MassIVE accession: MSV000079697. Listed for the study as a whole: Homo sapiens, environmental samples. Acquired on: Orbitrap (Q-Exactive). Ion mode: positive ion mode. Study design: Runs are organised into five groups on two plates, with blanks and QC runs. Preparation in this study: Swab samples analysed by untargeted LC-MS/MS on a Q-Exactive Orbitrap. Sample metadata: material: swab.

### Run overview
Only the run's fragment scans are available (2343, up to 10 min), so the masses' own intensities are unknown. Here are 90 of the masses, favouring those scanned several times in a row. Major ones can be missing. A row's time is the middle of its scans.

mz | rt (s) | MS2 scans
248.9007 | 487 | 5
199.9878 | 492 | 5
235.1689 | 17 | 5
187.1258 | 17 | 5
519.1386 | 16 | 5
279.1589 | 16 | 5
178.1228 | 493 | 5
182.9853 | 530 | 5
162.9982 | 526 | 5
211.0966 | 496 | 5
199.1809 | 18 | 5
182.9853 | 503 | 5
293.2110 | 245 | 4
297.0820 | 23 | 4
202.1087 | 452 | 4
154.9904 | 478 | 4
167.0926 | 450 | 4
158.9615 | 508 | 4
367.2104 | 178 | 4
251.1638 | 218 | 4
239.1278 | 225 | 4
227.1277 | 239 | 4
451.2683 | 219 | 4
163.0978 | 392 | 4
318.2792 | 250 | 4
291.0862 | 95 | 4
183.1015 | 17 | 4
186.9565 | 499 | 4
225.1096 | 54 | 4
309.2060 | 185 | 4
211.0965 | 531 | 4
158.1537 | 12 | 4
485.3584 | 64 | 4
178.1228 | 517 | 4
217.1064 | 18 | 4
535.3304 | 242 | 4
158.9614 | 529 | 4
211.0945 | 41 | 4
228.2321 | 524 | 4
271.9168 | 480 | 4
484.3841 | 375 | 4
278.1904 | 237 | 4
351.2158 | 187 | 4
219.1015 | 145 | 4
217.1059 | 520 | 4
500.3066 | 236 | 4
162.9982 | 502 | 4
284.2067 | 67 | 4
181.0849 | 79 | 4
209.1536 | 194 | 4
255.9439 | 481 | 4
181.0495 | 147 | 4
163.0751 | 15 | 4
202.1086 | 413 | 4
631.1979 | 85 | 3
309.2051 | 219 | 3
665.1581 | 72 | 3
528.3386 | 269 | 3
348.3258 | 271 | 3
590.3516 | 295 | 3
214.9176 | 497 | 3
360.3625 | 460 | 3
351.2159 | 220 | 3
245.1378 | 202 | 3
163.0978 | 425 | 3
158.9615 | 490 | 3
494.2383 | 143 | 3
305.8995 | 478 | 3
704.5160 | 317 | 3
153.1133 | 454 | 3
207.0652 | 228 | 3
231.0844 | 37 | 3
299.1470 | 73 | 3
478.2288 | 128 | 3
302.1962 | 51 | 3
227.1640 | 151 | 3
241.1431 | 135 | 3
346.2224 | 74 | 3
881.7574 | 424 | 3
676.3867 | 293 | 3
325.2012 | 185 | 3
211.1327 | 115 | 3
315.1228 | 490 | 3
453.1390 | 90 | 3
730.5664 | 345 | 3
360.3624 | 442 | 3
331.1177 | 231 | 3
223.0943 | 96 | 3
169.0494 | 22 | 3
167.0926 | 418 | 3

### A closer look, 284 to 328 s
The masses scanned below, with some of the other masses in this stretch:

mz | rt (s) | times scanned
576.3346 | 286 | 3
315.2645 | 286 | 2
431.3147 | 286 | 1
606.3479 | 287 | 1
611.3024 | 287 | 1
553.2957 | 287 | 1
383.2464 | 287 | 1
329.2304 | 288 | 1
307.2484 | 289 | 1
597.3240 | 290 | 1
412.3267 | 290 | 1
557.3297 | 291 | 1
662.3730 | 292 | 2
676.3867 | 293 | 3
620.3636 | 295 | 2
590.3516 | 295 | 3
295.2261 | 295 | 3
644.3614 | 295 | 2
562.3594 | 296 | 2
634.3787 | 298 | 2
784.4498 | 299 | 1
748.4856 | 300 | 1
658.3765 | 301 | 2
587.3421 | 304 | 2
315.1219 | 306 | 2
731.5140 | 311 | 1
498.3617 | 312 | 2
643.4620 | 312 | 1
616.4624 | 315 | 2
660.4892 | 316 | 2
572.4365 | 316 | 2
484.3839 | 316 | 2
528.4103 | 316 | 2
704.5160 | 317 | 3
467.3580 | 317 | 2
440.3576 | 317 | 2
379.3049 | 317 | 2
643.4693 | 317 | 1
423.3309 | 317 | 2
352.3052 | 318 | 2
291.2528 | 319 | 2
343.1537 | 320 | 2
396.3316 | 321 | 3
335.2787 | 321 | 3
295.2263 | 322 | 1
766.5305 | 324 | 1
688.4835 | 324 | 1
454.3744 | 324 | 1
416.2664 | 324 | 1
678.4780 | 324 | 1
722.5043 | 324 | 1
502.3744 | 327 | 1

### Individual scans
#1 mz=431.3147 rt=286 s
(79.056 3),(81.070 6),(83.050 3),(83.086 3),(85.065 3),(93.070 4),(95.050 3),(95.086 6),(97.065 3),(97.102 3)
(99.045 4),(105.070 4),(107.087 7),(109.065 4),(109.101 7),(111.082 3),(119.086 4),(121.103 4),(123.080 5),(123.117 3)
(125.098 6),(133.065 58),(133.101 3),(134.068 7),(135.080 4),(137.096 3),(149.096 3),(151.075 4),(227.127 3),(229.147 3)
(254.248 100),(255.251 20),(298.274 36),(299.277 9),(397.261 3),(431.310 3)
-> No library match. Formula: undetermined. By mass alone: 109.101 C8H13+, 95.086 C7H11+, 81.070 C6H9+.

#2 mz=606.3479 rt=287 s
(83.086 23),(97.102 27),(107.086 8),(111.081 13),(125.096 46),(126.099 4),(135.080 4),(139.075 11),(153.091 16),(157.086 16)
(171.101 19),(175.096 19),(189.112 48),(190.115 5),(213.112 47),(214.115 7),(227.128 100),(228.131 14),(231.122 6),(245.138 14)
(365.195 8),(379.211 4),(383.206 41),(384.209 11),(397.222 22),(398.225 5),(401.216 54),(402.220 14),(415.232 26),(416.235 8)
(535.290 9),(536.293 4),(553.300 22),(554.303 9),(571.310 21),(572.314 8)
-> Ion formula probably C29H52NO12+.
Fragment ions:
- 83.086 C6H11+
- 97.102 C7H13+
- 107.086 C8H11+
- 111.081 C7H11O+
- 125.096 C8H13O+
- 135.080 C9H11O+
- 139.075 C8H11O2+
- 153.091 C9H13O2+
- 157.086 C8H13O3+
- 171.101 C9H15O3+
- 175.096 C8H15O4+
- 189.112 C9H17O4+
- 213.112 C11H17O4+
- 227.128 C12H19O4+
- 231.122 C11H19O5+
- 245.138 C12H21O5+
- 383.206 C20H31O7+
- 397.222 C21H33O7+
- 401.216 C20H33O8+
- 415.232 C21H35O8+
- 535.290 C29H43O9+
- 553.300 C29H45O10+ loss of 2 H2O + NH3
- 571.310 C29H47O11+ loss of H2O + NH3

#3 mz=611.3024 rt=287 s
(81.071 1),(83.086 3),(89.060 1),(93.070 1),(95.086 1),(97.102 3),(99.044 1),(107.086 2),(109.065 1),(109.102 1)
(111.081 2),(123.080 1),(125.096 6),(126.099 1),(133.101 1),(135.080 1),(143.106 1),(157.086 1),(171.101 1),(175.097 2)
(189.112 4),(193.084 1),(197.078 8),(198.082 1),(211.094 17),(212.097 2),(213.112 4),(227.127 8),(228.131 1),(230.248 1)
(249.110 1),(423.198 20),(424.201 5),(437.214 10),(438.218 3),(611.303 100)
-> Ion formula probably C29H48NaO12+.
Fragment ions:
- 81.071 C6H9+
- 83.086 C6H11+
- 89.060 C4H9O2+
- 93.070 C7H9+
- 95.086 C7H11+
- 97.102 C7H13+
- 99.044 C5H7O2+
- 107.086 C8H11+
- 109.102 C8H13+
- 111.081 C7H11O+
- 123.080 C8H11O+
- 125.096 C8H13O+
- 135.080 C9H11O+
- 143.106 C8H15O2+
- 157.086 C8H13O3+
- 171.101 C9H15O3+
- 175.097 C8H15O4+
- 189.112 C9H17O4+
- 197.078 C8H14NaO4+
- 211.094 C9H16NaO4+
- 213.112 C11H17O4+
- 227.127 C12H19O4+
- 423.198 C20H32NaO8+
- 437.214 C21H34NaO8+
- 611.303 precursor

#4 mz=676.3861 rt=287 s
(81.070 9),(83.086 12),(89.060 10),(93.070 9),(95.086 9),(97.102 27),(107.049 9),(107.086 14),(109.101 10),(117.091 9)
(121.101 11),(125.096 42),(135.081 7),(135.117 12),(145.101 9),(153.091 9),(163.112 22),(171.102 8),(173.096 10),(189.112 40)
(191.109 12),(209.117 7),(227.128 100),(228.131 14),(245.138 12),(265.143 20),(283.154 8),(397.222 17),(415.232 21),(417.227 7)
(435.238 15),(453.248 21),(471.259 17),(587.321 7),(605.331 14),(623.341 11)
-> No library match. Formula: undetermined. By mass alone: 171.102 C9H15O3+, 163.112 C11H15O+, 145.101 C11H13+, 135.117 C10H15+, 135.081 C9H11O+, 125.096 C8H13O+, 121.101 C9H13+, 117.091 C6H13O2+, 109.101 C8H13+, 107.086 C8H11+, 107.049 C7H7O+, 97.102 C7H13+, 95.086 C7H11+, 93.070 C7H9+, 89.060 C4H9O2+, 83.086 C6H11+, 81.070 C6H9+.

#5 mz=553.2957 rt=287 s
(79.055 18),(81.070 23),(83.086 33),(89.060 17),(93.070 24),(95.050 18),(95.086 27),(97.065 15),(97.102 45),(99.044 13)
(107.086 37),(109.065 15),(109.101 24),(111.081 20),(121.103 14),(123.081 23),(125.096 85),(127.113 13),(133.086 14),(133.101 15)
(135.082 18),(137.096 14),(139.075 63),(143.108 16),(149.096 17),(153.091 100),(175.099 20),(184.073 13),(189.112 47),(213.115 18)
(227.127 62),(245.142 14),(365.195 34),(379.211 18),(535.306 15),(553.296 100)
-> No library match. Formula: undetermined. By mass alone: 149.096 C10H13O+, 137.096 C9H13O+, 133.101 C10H13+, 133.086 C6H13O3+, 125.096 C8H13O+, 123.081 C8H11O+, 111.081 C7H11O+, 109.101 C8H13+, 109.065 C7H9O+, 107.086 C8H11+, 99.044 C5H7O2+, 97.102 C7H13+, 97.065 C6H9O+, 95.086 C7H11+, 95.050 C6H7O+, 93.070 C7H9+, 89.060 C4H9O2+, 83.086 C6H11+, 81.070 C6H9+, 79.055 C6H7+. Possible markers: 89.060 (polyethylene glycol unit).

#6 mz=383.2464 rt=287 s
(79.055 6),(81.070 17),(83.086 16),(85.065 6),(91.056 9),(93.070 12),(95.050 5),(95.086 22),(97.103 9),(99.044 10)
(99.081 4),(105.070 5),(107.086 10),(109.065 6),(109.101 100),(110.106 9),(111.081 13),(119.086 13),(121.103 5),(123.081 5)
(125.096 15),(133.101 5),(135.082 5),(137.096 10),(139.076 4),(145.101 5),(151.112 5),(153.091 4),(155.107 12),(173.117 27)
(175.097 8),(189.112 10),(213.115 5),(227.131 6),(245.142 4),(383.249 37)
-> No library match. Formula: undetermined. By mass alone: 173.117 C9H17O3+, 155.107 C9H15O2+, 137.096 C9H13O+, 133.101 C10H13+, 125.096 C8H13O+, 119.086 C9H11+, 111.081 C7H11O+, 109.101 C8H13+, 109.065 C7H9O+, 107.086 C8H11+, 99.044 C5H7O2+, 95.086 C7H11+, 95.050 C6H7O+, 93.070 C7H9+, 85.065 C5H9O+, 83.086 C6H11+, 81.070 C6H9+, 79.055 C6H7+.

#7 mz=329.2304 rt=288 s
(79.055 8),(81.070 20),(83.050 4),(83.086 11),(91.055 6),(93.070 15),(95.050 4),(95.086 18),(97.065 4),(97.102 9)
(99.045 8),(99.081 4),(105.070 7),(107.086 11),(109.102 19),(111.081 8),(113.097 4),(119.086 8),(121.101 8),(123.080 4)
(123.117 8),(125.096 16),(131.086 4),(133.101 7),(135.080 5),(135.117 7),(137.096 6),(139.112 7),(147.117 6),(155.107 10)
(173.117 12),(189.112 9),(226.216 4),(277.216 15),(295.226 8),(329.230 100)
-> Ion formula probably C16H34NaO5+. This ion alone may not settle the call. (p = 0.73).
Fragment ions:
- 79.055 C6H7+
- 81.070 C6H9+
- 83.050 C5H7O+
- 83.086 C6H11+
- 91.055 C7H7+
- 93.070 C7H9+
- 95.050 C6H7O+
- 95.086 C7H11+
- 97.065 C6H9O+
- 97.102 C7H13+
- 99.045 C5H7O2+
- 99.081 C6H11O+
- 105.070 C8H9+
- 107.086 C8H11+
- 109.102 C8H13+
- 111.081 C7H11O+
- 113.097 C7H13O+
- 119.086 C9H11+
- 121.101 C9H13+
- 123.080 C8H11O+
- 123.117 C9H15+
- 125.096 C8H13O+
- 131.086 C10H11+
- 133.101 C10H13+
- 135.080 C9H11O+
- 135.117 C10H15+
- 137.096 C9H13O+
- 139.112 C9H15O+
- 147.117 C11H15+
- 155.107 C9H15O2+
- 173.117 C9H17O3+
- 189.112 C9H17O4+
- 329.230 precursor

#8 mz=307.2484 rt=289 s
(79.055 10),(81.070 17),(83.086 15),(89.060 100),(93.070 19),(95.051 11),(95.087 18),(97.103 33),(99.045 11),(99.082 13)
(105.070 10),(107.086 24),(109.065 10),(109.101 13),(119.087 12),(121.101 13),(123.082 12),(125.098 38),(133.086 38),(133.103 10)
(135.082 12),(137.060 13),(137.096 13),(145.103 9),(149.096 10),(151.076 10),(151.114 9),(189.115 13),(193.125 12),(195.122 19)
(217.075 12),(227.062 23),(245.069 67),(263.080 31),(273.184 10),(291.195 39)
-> Likely formula C16H34O5 ([M+H]+, ion C16H35O5+).

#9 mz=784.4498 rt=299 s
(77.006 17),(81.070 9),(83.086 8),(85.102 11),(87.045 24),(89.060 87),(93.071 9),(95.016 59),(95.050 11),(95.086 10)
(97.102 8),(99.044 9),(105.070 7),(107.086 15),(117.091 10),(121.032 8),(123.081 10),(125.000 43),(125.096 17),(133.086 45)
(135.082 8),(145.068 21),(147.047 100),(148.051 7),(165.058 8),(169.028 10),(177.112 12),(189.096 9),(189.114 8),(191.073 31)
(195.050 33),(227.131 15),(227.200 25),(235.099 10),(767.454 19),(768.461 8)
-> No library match. Formula: undetermined. By mass alone: 133.086 C6H13O3+, 125.096 C8H13O+, 123.081 C8H11O+, 117.091 C6H13O2+, 107.086 C8H11+, 105.070 C8H9+, 99.044 C5H7O2+, 97.102 C7H13+, 95.086 C7H11+, 95.050 C6H7O+, 89.060 C4H9O2+, 87.045 C4H7O2+, 85.102 C6H13+, 83.086 C6H11+, 81.070 C6H9+. Possible markers: 133.086 (polyethylene glycol unit), 89.060 (polyethylene glycol unit).

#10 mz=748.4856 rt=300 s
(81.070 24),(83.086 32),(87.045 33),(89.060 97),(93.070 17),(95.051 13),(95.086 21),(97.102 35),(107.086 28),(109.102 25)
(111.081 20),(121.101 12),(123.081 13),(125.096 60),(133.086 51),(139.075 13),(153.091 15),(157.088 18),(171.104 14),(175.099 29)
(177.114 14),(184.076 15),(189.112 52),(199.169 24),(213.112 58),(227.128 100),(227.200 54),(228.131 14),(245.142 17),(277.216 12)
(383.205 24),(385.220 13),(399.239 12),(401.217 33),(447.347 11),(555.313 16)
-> Ion formula probably C38H70NO13+. (p = 0.78).
Fragment ions:
- 81.070 C6H9+
- 83.086 C6H11+
- 87.045 C4H7O2+
- 89.060 C4H9O2+
- 93.070 C7H9+
- 95.086 C7H11+
- 97.102 C7H13+
- 107.086 C8H11+
- 109.102 C8H13+
- 111.081 C7H11O+
- 121.101 C9H13+
- 123.081 C8H11O+
- 125.096 C8H13O+
- 133.086 C6H13O3+
- 139.075 C8H11O2+
- 153.091 C9H13O2+
- 157.088 C11H11N+•
- 171.104 C12H13N+•
- 175.099 C11H13NO+•
- 177.114 C11H15NO+•
- 184.076 C12H10NO+
- 189.112 C9H17O4+
- 199.169 C12H23O2+
- 213.112 C11H17O4+
- 227.128 C12H19O4+
- 227.200 C14H27O2+
- 245.142 C15H19NO2+•
- 277.216 C18H29O2+
- 399.239 C21H35O7+
- 401.217 C20H33O8+
- 447.347 C28H47O4+

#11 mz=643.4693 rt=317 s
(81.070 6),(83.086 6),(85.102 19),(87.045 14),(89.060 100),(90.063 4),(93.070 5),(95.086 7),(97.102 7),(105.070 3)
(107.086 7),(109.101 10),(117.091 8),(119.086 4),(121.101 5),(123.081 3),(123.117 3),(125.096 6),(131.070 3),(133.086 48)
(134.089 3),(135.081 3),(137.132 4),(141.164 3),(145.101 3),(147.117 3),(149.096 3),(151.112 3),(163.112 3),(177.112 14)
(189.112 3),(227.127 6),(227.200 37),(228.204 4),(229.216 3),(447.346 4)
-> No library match. Formula: undetermined. By mass alone: 133.086 C6H13O3+, 125.096 C8H13O+, 121.101 C9H13+, 117.091 C6H13O2+, 109.101 C8H13+, 107.086 C8H11+, 97.102 C7H13+, 95.086 C7H11+, 89.060 C4H9O2+, 87.045 C4H7O2+, 85.102 C6H13+, 83.086 C6H11+, 81.070 C6H9+. Possible markers: 133.086 (polyethylene glycol unit), 89.060 (polyethylene glycol unit).

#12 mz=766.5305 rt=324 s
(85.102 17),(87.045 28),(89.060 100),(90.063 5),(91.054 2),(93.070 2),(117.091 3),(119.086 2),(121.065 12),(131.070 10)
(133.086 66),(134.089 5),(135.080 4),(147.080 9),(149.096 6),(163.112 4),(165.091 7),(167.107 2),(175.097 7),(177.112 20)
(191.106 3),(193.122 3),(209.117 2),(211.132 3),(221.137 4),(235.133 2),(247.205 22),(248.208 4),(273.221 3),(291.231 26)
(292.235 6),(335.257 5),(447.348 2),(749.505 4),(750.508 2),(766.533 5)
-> Tentatively CCCCCCCCCc1ccc(OCCOCCOCCOCCOCCOCCOCCOCCOCCOCCOCCOCCO)cc1 or a related isomer (C39H72O13, [M+NH4]+). (p = 0.52).
Chance of each structure for C39H72O13 [M+NH4]+:
- CCCCCCCCCc1ccc(OCCOCCOCCOCCOCCOCCOCCOCCOCCOCCOCCOCCO)cc1, p=0.33
- CCCCCCC(C)(C)c1ccc(OCCOCCOCCOCCOCCOCCOCCOCCOCCOCCOCCOCCO)cc1, p=0.04
- other, p=0.63
Fragment ions:
- 85.102 C6H13+
- 87.045 C4H7O2+
- 89.060 C4H9O2+
- 121.065 C8H9O+
- 131.070 C6H11O3+
- 133.086 C6H13O3+
- 147.080 C10H11O+
- 149.096 C10H13O+
- 165.091 C10H13O2+
- 175.097 C8H15O4+
- 177.112 C8H17O4+
- 247.205 C17H27O+
- 291.231 C19H31O2+
- 335.257 C21H35O3+
- 766.533 precursor

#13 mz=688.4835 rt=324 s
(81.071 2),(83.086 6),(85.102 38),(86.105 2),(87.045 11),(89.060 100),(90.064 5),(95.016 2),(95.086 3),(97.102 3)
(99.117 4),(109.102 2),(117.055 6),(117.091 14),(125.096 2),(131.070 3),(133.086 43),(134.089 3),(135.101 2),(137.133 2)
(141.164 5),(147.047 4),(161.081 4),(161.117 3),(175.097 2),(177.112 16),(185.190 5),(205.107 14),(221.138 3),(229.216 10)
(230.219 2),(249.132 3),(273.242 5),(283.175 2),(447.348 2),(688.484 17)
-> Likely formula C33H66O13 ([M+NH4]+, ion C33H70NO13+). (p = 0.77).
Chance of each structure for C33H66O13 [M+NH4]+:
- CCCCCCCCCCOCCOCCOCCOCCOCCOCCOCCOCCOCCOCCOCCC(=O)O, p=0.34
- CCCCCCCCCCOCCOCCOCCOCCOCCOCCOCCOCCOCCOCCOCC(=O)OC, p=0.13
- other, p=0.53
Fragment ions:
- 83.086 C6H11+
- 85.102 C6H13+
- 87.045 C4H7O2+
- 89.060 C4H9O2+
- 99.117 C7H15+
- 117.055 C5H9O3+
- 117.091 C6H13O2+
- 133.086 C6H13O3+
- 141.164 C10H21+
- 161.081 C7H13O4+
- 177.112 C8H17O4+
- 185.190 C12H25O+
- 205.107 C9H17O5+
- 229.216 C14H29O2+
- 273.242 C16H33O3+
- 688.484 precursor

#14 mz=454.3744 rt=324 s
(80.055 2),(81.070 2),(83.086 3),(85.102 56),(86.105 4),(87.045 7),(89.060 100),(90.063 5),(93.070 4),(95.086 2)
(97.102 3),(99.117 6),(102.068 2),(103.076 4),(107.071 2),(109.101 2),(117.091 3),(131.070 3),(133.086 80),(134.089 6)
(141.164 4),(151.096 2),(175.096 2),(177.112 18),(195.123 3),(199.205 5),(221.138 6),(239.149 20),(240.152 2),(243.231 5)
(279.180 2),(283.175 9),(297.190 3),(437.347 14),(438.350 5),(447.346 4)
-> Likely formula C23H48O7 ([M+NH4]+, ion C23H52NO7+). (p = 0.97). Likely class: Organooxygen compounds.
Chance of each structure for C23H48O7 [M+NH4]+:
- CCCCCCCCCCCOCCOCCOCCOCCOCCOCCO, p=0.10
- CCCCCCCCCCOCC(C)OCCOCCOCCOCCOCCO (in silico), p=0.10
- other, p=0.80
Fragment ions:
- 85.102 C6H13+
- 87.045 C4H7O2+
- 89.060 C4H9O2+
- 99.117 C7H15+
- 103.076 C5H11O2+
- 133.086 C6H13O3+
- 177.112 C8H17O4+
- 199.205 C13H27O+
- 221.138 C10H21O5+
- 239.149 C10H23O6+
- 243.231 C15H31O2+
- 283.175 C12H27O7+
- 437.347 C23H49O7+ loss of NH3

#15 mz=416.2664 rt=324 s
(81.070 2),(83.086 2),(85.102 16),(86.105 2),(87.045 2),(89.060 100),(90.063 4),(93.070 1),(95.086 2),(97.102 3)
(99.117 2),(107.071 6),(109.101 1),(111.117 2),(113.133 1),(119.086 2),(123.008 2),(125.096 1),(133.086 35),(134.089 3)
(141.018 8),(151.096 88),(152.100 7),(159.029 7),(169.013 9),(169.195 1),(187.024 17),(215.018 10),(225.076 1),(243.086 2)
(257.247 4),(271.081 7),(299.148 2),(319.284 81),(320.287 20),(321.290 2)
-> Tentatively 2-[2-(2-dodecoxyethoxy)ethoxy]ethyl hydrogen sulfate, CCCCCCCCCCCCOCCOCCOCCOS(=O)(=O)O or a related isomer (C18H38O7S, [M+NH4]+). (p = 0.60).
Fragment ions:
- 85.102 C6H13+
- 89.060 C4H9O2+
- 107.071 C4H11O3+
- 133.086 C6H13O3+
- 141.018 C6H5O4+
- 151.096 C6H15O4+
- 159.029 C6H7O5+
- 319.284 C18H39O4+ loss of H3NO3S

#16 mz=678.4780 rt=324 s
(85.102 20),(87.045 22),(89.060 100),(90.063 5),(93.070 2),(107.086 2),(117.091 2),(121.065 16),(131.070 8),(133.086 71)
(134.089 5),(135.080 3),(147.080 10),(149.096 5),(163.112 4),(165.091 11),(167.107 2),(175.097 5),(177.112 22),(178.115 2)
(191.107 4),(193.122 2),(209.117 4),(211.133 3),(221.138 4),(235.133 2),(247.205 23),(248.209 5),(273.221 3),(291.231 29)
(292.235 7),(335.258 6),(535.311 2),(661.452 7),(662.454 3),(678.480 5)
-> Tentatively CCCCCCCCCc1ccc(OCCOCCOCCOCCOCCOCCOCCOCCOCCOCCO)cc1 or a related isomer (C35H64O11, [M+NH4]+). (p = 0.52). Likely class: Phenol ethers.
Chance of each structure for C35H64O11 [M+NH4]+:
- CCCCCCCCCc1ccc(OCCOCCOCCOCCOCCOCCOCCOCCOCCOCCO)cc1, p=0.18
- CCCCCCC(C)(C)c1ccc(OCCOCCOCCOCCOCCOCCOCCOCCOCCOCCO)cc1, p=0.14
- CC(C)CC(C)CC(C)c1ccc(OCCOCCOCCOCCOCCOCCOCCOCCOCCOCCO)cc1, p=0.06
- other, p=0.62
Fragment ions:
- 85.102 C6H13+
- 87.045 C4H7O2+
- 89.060 C4H9O2+
- 121.065 C8H9O+
- 131.070 C6H11O3+
- 133.086 C6H13O3+
- 147.080 C10H11O+
- 149.096 C10H13O+
- 165.091 C10H13O2+
- 175.097 C8H15O4+
- 177.112 C8H17O4+
- 209.117 C12H17O3+
- 247.205 C17H27O+
- 291.231 C19H31O2+
- 335.258 C21H35O3+
- 661.452 C35H65O11+ loss of NH3
- 678.480 precursor

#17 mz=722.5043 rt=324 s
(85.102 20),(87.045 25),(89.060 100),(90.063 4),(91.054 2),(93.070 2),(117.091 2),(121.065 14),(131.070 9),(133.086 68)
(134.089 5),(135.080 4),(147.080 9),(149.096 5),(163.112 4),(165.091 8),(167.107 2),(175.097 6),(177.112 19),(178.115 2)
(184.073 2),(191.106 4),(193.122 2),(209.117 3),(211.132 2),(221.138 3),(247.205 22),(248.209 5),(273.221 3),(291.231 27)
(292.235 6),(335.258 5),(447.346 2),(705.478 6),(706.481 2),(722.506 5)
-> Tentatively CCCCCCCCCc1ccc(OCCOCCOCCOCCOCCOCCOCCOCCOCCOCCOCCO)cc1 or a related isomer (C37H68O12, [M+NH4]+). (p = 0.52). Likely class: Phenol ethers.
Chance of each structure for C37H68O12 [M+NH4]+:
- CCCCCCCCCc1ccc(OCCOCCOCCOCCOCCOCCOCCOCCOCCOCCOCCO)cc1, p=0.37
- CCCCCCC(C)(C)c1ccc(OCCOCCOCCOCCOCCOCCOCCOCCOCCOCCOCCO)cc1, p=0.11
- CCC(C)CCC(CC)c1ccc(OCCOCCOCCOCCOCCOCCOCCOCCOCCOCCOCCO)cc1, p=0.06
- other, p=0.46
Fragment ions:
- 85.102 C6H13+
- 87.045 C4H7O2+
- 89.060 C4H9O2+
- 121.065 C8H9O+
- 131.070 C6H11O3+
- 133.086 C6H13O3+
- 135.080 C9H11O+
- 147.080 C10H11O+
- 149.096 C10H13O+
- 165.091 C10H13O2+
- 175.097 C8H15O4+
- 177.112 C8H17O4+
- 247.205 C17H27O+
- 291.231 C19H31O2+
- 335.258 C21H35O3+
- 705.478 C37H69O12+ loss of NH3
- 722.506 precursor

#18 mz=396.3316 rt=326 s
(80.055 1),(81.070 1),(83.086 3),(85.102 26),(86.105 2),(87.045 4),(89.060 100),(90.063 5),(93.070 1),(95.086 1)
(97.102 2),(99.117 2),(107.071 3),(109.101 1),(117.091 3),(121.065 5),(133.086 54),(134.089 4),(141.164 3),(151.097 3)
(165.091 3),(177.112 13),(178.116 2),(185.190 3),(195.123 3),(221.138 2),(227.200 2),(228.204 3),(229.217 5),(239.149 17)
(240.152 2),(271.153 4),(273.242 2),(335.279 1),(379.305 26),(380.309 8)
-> Tentatively 2-[2-[2-[2-(2-decoxyethoxy)ethoxy]ethoxy]ethoxy]ethanol, CCCCCCCCCCOCCOCCOCCOCCOCCO or a related isomer (C20H42O6, [M+NH4]+). (p = 0.52). Likely class: Organooxygen compounds. A better scan would help confirm this.
Fragment ions:
- 85.102 C6H13+
- 89.060 C4H9O2+
- 121.065 C8H9O+
- 133.086 C6H13O3+
- 177.112 C8H17O4+
- 239.149 C10H23O6+
- 379.305 C20H43O6+ loss of NH3

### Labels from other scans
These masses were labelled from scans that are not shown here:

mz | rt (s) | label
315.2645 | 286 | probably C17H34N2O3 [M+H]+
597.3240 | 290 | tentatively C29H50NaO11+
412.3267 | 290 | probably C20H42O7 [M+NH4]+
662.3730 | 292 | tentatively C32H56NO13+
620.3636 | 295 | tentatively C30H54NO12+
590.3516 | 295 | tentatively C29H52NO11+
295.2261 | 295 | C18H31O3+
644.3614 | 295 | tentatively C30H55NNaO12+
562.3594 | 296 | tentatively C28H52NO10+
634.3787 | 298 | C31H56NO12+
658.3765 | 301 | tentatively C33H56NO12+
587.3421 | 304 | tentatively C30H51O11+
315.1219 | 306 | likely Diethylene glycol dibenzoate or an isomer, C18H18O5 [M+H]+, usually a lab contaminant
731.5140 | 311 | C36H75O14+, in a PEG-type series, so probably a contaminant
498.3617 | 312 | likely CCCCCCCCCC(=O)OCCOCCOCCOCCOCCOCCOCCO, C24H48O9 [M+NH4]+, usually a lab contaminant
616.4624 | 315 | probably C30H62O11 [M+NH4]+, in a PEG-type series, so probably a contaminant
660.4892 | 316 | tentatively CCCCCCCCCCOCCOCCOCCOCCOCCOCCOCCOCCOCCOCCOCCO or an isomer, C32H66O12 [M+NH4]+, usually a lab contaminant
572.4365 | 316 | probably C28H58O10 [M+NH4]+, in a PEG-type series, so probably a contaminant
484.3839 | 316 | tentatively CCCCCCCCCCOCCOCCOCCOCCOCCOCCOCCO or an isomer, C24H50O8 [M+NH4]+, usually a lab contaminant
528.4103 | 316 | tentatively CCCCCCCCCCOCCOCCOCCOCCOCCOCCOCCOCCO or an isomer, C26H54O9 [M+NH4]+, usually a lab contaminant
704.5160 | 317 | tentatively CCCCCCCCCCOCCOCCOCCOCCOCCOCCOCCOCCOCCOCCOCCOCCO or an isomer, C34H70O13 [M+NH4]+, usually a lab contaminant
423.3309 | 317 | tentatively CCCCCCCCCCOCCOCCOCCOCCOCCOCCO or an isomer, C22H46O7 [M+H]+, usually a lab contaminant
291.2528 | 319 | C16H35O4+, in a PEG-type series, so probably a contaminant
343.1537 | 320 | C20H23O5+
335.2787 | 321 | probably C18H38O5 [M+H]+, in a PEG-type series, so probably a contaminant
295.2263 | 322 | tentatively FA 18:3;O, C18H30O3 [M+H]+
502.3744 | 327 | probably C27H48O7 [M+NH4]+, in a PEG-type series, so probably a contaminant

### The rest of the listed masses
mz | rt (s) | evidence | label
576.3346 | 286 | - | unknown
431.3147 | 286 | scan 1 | unknown
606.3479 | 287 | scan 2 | tentatively C29H52NO12+
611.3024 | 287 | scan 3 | tentatively C29H48NaO12+
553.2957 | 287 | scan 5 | unknown
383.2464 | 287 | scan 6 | unknown
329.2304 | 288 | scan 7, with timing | probably [M+Na]+ of the molecule that gives 307.2484 (C16H34O5)
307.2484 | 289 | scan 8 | probably C16H34O5 [M+H]+
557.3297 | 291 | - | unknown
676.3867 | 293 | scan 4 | unknown
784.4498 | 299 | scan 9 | unknown
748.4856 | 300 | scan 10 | tentatively C38H70NO13+
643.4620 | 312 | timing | probably [M+H]+ of the molecule that gives 660.4892 (tentatively CCCCCCCCCCOCCOCCOCCOCCOCCOCCOCCOCCOCCOCCOCCO or an isomer), usually a lab contaminant
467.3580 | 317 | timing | probably [M+H]+ of the molecule that gives 484.3839 (tentatively CCCCCCCCCCOCCOCCOCCOCCOCCOCCOCCO or an isomer), usually a lab contaminant
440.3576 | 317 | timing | probably [M+NH4]+ of the molecule that gives 423.3309 (tentatively CCCCCCCCCCOCCOCCOCCOCCOCCOCCO or an isomer), usually a lab contaminant
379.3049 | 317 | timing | probably [M+H]+ of the molecule that gives 396.3316 (C20H42O6), usually a lab contaminant
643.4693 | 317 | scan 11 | unknown
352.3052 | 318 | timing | probably [M+NH4]+ of the molecule that gives 335.2787 (C18H38O5), in a PEG-type series, so probably a contaminant
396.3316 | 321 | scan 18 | tentatively 2-[2-[2-[2-(2-decoxyethoxy)ethoxy]ethoxy]ethoxy]ethanol or an isomer, C20H42O6 [M+NH4]+, usually a lab contaminant
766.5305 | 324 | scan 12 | tentatively CCCCCCCCCc1ccc(OCCOCCOCCOCCOCCOCCOCCOCCOCCOCCOCCOCCO)cc1 or an isomer, C39H72O13 [M+NH4]+, usually a lab contaminant
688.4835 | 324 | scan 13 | probably C33H66O13 [M+NH4]+
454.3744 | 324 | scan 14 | probably C23H48O7 [M+NH4]+
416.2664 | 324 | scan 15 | tentatively 2-[2-(2-dodecoxyethoxy)ethoxy]ethyl hydrogen sulfate or an isomer, C18H38O7S [M+NH4]+, usually a lab contaminant
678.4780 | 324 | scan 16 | tentatively CCCCCCCCCc1ccc(OCCOCCOCCOCCOCCOCCOCCOCCOCCOCCO)cc1 or an isomer, C35H64O11 [M+NH4]+, usually a lab contaminant
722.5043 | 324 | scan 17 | tentatively CCCCCCCCCc1ccc(OCCOCCOCCOCCOCCOCCOCCOCCOCCOCCOCCO)cc1 or an isomer, C37H68O12 [M+NH4]+, usually a lab contaminant

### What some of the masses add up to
- At 289 s, 2 masses probably come from one molecule, C16H34O5: 307.2484 [M+H]+ and 329.2304 [M+Na]+.
- At 316 s, 2 masses probably come from one molecule, tentatively CCCCCCCCCCOCCOCCOCCOCCOCCOCCOCCOCCOCCOCCOCCO or an isomer (C32H66O12), usually a lab contaminant: 660.4892 [M+NH4]+ and 643.4620 [M+H]+.
- At 316 s, 2 masses probably come from one molecule, tentatively CCCCCCCCCCOCCOCCOCCOCCOCCOCCOCCO or an isomer (C24H50O8), usually a lab contaminant: 484.3839 [M+NH4]+ and 467.3580 [M+H]+.
- At 317 s, 2 masses probably come from one molecule, tentatively CCCCCCCCCCOCCOCCOCCOCCOCCOCCO or an isomer (C22H46O7), usually a lab contaminant: 423.3309 [M+H]+ and 440.3576 [M+NH4]+.
- At 321 s, 2 masses probably come from one molecule, tentatively 2-[2-[2-[2-(2-decoxyethoxy)ethoxy]ethoxy]ethoxy]ethanol or an isomer (C20H42O6), usually a lab contaminant: 396.3316 [M+NH4]+ and 379.3049 [M+H]+.
- At 321 s, 2 masses probably come from one molecule, C18H38O5, in a PEG-type series, so probably a contaminant: 335.2787 [M+H]+ and 352.3052 [M+NH4]+.